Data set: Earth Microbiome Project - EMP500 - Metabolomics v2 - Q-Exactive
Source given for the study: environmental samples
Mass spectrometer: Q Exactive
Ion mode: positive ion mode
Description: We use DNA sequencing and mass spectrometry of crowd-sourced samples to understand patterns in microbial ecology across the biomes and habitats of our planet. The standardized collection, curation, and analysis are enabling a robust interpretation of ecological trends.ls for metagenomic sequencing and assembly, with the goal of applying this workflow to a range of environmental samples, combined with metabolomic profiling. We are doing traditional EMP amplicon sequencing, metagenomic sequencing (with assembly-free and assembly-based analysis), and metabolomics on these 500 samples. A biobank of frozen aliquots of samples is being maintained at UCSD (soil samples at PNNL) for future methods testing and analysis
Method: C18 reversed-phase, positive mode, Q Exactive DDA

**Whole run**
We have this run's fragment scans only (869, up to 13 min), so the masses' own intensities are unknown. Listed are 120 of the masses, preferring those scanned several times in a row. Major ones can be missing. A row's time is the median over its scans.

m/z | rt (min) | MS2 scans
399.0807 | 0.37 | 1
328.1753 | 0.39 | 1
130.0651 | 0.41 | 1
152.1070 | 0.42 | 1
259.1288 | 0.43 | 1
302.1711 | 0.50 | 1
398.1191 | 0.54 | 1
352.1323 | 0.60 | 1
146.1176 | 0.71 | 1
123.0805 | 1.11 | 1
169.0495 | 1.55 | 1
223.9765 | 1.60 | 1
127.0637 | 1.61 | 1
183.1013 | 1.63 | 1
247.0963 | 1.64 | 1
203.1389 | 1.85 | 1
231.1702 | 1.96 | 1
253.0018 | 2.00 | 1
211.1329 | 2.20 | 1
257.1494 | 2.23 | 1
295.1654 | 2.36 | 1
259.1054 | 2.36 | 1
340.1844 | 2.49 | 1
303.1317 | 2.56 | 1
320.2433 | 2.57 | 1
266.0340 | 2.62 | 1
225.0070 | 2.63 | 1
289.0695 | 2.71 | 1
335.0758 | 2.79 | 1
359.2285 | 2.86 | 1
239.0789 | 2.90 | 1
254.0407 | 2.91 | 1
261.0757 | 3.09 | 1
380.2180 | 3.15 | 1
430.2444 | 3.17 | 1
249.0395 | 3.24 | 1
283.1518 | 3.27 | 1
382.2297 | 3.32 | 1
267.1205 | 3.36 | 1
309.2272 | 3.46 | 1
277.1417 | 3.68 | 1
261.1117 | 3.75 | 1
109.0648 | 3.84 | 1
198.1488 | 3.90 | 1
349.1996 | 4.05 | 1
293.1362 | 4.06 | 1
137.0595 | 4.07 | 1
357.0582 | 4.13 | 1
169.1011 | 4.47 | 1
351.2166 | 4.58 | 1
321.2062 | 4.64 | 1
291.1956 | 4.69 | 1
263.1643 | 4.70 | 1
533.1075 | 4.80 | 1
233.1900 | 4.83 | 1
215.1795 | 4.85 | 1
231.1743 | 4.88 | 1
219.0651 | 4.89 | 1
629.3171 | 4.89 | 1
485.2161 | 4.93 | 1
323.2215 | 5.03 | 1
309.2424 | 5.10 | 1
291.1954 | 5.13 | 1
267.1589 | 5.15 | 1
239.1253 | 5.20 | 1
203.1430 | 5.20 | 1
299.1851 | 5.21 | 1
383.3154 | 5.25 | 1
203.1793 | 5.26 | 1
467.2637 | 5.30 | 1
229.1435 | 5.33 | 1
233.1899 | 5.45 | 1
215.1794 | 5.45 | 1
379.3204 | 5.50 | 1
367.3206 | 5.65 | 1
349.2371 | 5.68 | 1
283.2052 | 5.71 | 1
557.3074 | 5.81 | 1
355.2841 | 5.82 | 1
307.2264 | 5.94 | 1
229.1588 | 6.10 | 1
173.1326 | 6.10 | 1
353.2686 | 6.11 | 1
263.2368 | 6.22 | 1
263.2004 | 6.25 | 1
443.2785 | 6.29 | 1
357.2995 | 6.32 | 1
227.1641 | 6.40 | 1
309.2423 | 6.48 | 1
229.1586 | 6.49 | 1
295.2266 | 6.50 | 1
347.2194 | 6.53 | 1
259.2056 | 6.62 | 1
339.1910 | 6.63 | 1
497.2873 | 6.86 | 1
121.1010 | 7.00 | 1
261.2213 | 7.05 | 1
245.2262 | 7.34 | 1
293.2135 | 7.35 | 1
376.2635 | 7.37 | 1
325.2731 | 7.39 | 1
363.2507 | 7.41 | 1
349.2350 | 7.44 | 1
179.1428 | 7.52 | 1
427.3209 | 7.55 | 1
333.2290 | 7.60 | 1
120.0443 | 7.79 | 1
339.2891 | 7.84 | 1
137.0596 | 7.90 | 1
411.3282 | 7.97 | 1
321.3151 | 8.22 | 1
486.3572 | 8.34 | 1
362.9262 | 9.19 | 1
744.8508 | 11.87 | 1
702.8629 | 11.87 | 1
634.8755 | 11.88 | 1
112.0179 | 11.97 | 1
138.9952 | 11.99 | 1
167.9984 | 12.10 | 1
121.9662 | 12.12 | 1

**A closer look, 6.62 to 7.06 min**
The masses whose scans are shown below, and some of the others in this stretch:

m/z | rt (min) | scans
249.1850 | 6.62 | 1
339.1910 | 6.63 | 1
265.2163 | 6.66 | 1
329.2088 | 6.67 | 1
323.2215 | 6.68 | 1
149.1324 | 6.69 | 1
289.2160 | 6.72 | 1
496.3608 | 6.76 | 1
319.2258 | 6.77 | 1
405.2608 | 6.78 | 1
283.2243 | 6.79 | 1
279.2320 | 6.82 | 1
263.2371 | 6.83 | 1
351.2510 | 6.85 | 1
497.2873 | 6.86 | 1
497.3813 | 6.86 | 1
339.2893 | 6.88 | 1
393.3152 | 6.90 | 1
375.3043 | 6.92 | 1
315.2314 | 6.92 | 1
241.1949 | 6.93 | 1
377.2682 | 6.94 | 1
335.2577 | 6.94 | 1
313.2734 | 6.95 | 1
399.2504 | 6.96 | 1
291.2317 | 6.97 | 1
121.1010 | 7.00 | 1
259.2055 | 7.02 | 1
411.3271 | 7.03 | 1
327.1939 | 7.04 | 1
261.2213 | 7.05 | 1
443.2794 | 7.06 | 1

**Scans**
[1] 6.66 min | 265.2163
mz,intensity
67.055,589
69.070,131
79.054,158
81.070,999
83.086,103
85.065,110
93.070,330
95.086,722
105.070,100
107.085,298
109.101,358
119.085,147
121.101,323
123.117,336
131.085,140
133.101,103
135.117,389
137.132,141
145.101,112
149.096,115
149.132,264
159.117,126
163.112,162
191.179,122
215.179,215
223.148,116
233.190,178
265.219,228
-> Composition C17H29O2+; not identified further.

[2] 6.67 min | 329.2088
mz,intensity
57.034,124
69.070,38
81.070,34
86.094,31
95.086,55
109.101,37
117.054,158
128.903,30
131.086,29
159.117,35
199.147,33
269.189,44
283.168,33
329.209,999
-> Losses from the precursor: C2H6O to 283.168. Tentative composition C19H30NaO3+. A better scan would help confirm this.
Possible structures for C19H30O3 [M+Na]+ (probability): CC12CC(O)C3C(CCC4CC(O)CCC43C)C1CCC2=O, p=0.07; 3beta,7alpha-dihydroxy-5alpha-androstan-17-one, CC12CCC3C(C(O)CC4CC(O)CCC43C)C1CCC2=O, p=0.07; other, p=0.86

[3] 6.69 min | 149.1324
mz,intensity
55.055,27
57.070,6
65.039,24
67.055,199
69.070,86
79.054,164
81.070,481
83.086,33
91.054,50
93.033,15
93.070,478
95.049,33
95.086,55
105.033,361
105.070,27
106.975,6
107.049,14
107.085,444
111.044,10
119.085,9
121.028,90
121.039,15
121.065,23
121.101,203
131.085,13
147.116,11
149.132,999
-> Composition C11H17+; not identified further.

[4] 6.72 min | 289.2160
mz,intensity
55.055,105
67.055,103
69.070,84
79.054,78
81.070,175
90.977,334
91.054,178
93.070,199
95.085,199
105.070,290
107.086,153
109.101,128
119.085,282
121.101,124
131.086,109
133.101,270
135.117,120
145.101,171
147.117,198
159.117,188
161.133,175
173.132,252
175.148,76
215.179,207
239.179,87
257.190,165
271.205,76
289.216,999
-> Losses from the precursor: H2O to 271.205, CH4O to 257.190. Composition C19H29O2+; not identified further.

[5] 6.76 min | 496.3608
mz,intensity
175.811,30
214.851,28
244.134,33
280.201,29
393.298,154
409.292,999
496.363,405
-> Tentative composition C26H51NNaO6+. A better scan would help confirm this.

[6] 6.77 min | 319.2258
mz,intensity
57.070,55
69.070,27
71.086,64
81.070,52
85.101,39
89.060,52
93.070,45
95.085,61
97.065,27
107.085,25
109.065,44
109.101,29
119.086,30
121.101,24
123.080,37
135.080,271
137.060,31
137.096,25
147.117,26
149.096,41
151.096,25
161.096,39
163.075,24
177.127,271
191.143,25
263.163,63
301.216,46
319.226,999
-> C20H31O3+; most likely C20H30O3 as [M+H]+. No structure assigned.

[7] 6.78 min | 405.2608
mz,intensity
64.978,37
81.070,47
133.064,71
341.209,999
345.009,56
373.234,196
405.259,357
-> Losses from the precursor: CH4O to 373.234. C22H38NaO5+; most likely C22H38O5 as [M+Na]+. No structure assigned.
Possible structures for C22H38O5 [M+Na]+ (probability): CCCCCC(C=CC1C(OC)CC(O)C1CC=CCCCC(=O)O)OC, p=0.15; COC1(C=CCCCCCCO)CCCC1(CC=CCCCC(=O)O)OC, p=0.09; COC1CCC(CC=CCCCC(=O)O)(OC)C1C=CCCCCCCO, p=0.04; other, p=0.72

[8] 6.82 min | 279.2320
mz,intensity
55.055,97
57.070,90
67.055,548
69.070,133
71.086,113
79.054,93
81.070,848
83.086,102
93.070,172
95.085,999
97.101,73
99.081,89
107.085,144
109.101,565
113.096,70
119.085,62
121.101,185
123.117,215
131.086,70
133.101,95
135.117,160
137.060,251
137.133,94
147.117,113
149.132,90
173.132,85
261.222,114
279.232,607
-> Composition C18H31O2+; not identified further. Likely class: Fatty Acyls.

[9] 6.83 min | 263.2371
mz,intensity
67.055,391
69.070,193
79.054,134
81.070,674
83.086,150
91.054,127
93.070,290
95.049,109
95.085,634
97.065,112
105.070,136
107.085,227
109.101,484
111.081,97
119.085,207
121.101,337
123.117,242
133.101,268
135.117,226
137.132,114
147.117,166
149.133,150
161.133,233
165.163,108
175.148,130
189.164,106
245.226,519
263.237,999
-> Losses from the precursor: H2O to 245.226. Composition C18H31O+; not identified further. Likely class: Fatty Acyls.

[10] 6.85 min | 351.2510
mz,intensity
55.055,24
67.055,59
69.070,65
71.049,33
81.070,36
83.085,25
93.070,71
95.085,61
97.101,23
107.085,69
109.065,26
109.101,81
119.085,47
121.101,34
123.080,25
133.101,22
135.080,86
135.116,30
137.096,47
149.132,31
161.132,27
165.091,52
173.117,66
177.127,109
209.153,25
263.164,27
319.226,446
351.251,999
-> By mass alone: 173.117 C9H17O3+, 135.080 C9H11O+, 109.101 C8H13+, 107.085 C8H11+, 93.070 C7H9+. No confident formula. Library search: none.

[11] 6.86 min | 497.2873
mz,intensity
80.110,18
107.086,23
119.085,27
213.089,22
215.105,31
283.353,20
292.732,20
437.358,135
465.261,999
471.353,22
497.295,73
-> Losses from the precursor: CH4O to 465.261. Tentative composition C28H42NaO6+. A better scan would help confirm this.

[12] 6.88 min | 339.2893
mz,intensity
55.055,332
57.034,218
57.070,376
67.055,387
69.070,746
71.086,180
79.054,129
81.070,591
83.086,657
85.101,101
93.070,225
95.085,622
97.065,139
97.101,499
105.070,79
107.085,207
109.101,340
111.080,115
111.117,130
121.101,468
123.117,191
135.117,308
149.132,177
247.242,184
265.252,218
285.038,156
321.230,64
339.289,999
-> C21H39O3+; most likely C21H40O4 as [M+H-H2O]+. No structure assigned. Likely class: Glycerolipids.

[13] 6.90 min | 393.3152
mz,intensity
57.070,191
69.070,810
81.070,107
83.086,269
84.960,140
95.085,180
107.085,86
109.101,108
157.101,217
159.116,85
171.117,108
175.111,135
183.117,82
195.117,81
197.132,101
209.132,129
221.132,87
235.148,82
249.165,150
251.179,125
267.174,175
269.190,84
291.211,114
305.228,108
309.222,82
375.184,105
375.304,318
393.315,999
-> Composition C28H41O+; not identified further.

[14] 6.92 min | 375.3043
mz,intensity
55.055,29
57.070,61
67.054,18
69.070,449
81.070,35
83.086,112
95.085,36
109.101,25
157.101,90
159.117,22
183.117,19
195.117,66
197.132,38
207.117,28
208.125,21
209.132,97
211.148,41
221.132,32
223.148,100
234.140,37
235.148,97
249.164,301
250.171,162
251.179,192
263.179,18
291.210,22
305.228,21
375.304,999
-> Composition C28H39+; not identified further.

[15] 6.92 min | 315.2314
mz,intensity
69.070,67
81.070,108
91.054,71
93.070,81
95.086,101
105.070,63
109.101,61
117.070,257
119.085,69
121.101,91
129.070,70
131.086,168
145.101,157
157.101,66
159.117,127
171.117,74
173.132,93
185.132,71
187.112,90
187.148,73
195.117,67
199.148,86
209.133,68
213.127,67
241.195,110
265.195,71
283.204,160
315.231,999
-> Losses from the precursor: CH4O to 283.204. Tentatively the lipid FA 20:5;O methyl ester (C21H32O3, [M+H-H2O]+).

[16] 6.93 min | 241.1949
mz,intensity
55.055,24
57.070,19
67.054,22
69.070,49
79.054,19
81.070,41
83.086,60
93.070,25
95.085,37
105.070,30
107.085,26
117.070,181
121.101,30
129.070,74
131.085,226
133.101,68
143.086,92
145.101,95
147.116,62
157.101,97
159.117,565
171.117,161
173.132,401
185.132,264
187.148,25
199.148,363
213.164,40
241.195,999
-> Composition C18H25+; not identified further.

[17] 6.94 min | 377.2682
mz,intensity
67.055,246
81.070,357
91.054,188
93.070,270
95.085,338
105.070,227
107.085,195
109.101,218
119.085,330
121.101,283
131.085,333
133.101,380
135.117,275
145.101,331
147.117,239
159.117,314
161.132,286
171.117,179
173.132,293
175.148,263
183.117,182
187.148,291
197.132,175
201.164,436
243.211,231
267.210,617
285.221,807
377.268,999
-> Composition C23H37O4+; not identified further.

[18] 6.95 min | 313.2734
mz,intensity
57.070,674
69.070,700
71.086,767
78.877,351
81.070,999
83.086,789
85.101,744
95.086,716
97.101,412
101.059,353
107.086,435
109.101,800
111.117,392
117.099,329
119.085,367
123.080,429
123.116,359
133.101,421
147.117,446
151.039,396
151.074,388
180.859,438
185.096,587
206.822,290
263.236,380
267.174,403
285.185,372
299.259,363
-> C19H37O3+; most likely C19H36O3 as [M+H]+. No structure assigned.

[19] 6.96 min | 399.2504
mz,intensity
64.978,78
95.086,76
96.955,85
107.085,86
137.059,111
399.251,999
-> C23H36NaO4+; most likely C23H36O4 as [M+Na]+. No structure assigned. Another ion of the same compound would help confirm this.

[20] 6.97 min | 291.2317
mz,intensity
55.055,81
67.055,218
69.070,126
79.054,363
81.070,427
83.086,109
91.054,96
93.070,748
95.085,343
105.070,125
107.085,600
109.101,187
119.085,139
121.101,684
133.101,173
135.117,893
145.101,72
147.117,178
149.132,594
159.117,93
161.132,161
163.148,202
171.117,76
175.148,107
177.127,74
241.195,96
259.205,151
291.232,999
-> Composition C19H31O2+; not identified further. Likely class: Fatty Acyls.

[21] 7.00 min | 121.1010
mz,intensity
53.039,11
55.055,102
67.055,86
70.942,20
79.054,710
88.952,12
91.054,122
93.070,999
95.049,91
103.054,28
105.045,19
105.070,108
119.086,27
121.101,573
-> Composition C9H13+; not identified further. May be an in-source fragment.

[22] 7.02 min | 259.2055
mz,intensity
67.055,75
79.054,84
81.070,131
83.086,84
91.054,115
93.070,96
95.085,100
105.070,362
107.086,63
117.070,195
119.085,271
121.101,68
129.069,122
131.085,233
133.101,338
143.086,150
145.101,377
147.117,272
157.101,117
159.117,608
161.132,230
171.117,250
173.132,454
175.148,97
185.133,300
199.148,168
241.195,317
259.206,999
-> Composition C18H27O+; not identified further. Likely class: Fatty Acyls.

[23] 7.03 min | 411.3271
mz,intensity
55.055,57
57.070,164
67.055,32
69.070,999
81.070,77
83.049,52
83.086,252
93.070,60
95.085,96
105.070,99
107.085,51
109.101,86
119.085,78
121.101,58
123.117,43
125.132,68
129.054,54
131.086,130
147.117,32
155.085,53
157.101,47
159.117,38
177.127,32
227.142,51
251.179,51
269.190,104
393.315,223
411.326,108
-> Composition C28H43O2+; not identified further. Likely class: Steroids and steroid derivatives.

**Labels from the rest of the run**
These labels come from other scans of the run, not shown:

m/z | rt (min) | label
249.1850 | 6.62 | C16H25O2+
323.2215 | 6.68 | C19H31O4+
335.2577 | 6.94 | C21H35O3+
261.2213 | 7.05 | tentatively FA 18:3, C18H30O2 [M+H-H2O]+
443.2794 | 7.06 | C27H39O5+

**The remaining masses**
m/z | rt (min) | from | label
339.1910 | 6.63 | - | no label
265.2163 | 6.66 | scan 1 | C17H29O2+
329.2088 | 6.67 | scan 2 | tentatively C19H30NaO3+
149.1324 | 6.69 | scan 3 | C11H17+
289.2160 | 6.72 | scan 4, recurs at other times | C19H29O2+ (perhaps background, or a peak's tail)
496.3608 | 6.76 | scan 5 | tentatively C26H51NNaO6+
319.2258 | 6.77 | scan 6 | probably C20H30O3 [M+H]+
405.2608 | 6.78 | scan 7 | probably C22H38O5 [M+Na]+
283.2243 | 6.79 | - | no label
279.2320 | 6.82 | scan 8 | C18H31O2+
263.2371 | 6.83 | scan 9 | C18H31O+
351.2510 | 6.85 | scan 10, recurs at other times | no label (perhaps background, or a peak's tail)
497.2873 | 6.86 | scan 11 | tentatively C28H42NaO6+
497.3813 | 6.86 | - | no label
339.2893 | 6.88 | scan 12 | probably C21H40O4 [M+H-H2O]+
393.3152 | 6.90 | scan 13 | C28H41O+
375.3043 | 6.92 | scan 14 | C28H39+
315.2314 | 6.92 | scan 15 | tentatively FA 20:5;O methyl ester, C21H32O3 [M+H-H2O]+
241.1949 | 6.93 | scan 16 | C18H25+
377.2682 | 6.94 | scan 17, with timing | probably [M+H]+ of the molecule that gives 399.2504 (C23H36O4)
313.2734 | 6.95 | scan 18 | probably C19H36O3 [M+H]+
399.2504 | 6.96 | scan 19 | probably C23H36O4 [M+Na]+
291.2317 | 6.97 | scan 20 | C19H31O2+
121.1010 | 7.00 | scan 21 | C9H13+
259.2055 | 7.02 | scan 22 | C18H27O+
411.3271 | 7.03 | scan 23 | C28H43O2+
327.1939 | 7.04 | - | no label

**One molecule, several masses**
- At 6.96 min, 2 masses probably come from one molecule, C23H36O4: 399.2504 [M+Na]+ and 377.2682 [M+H]+.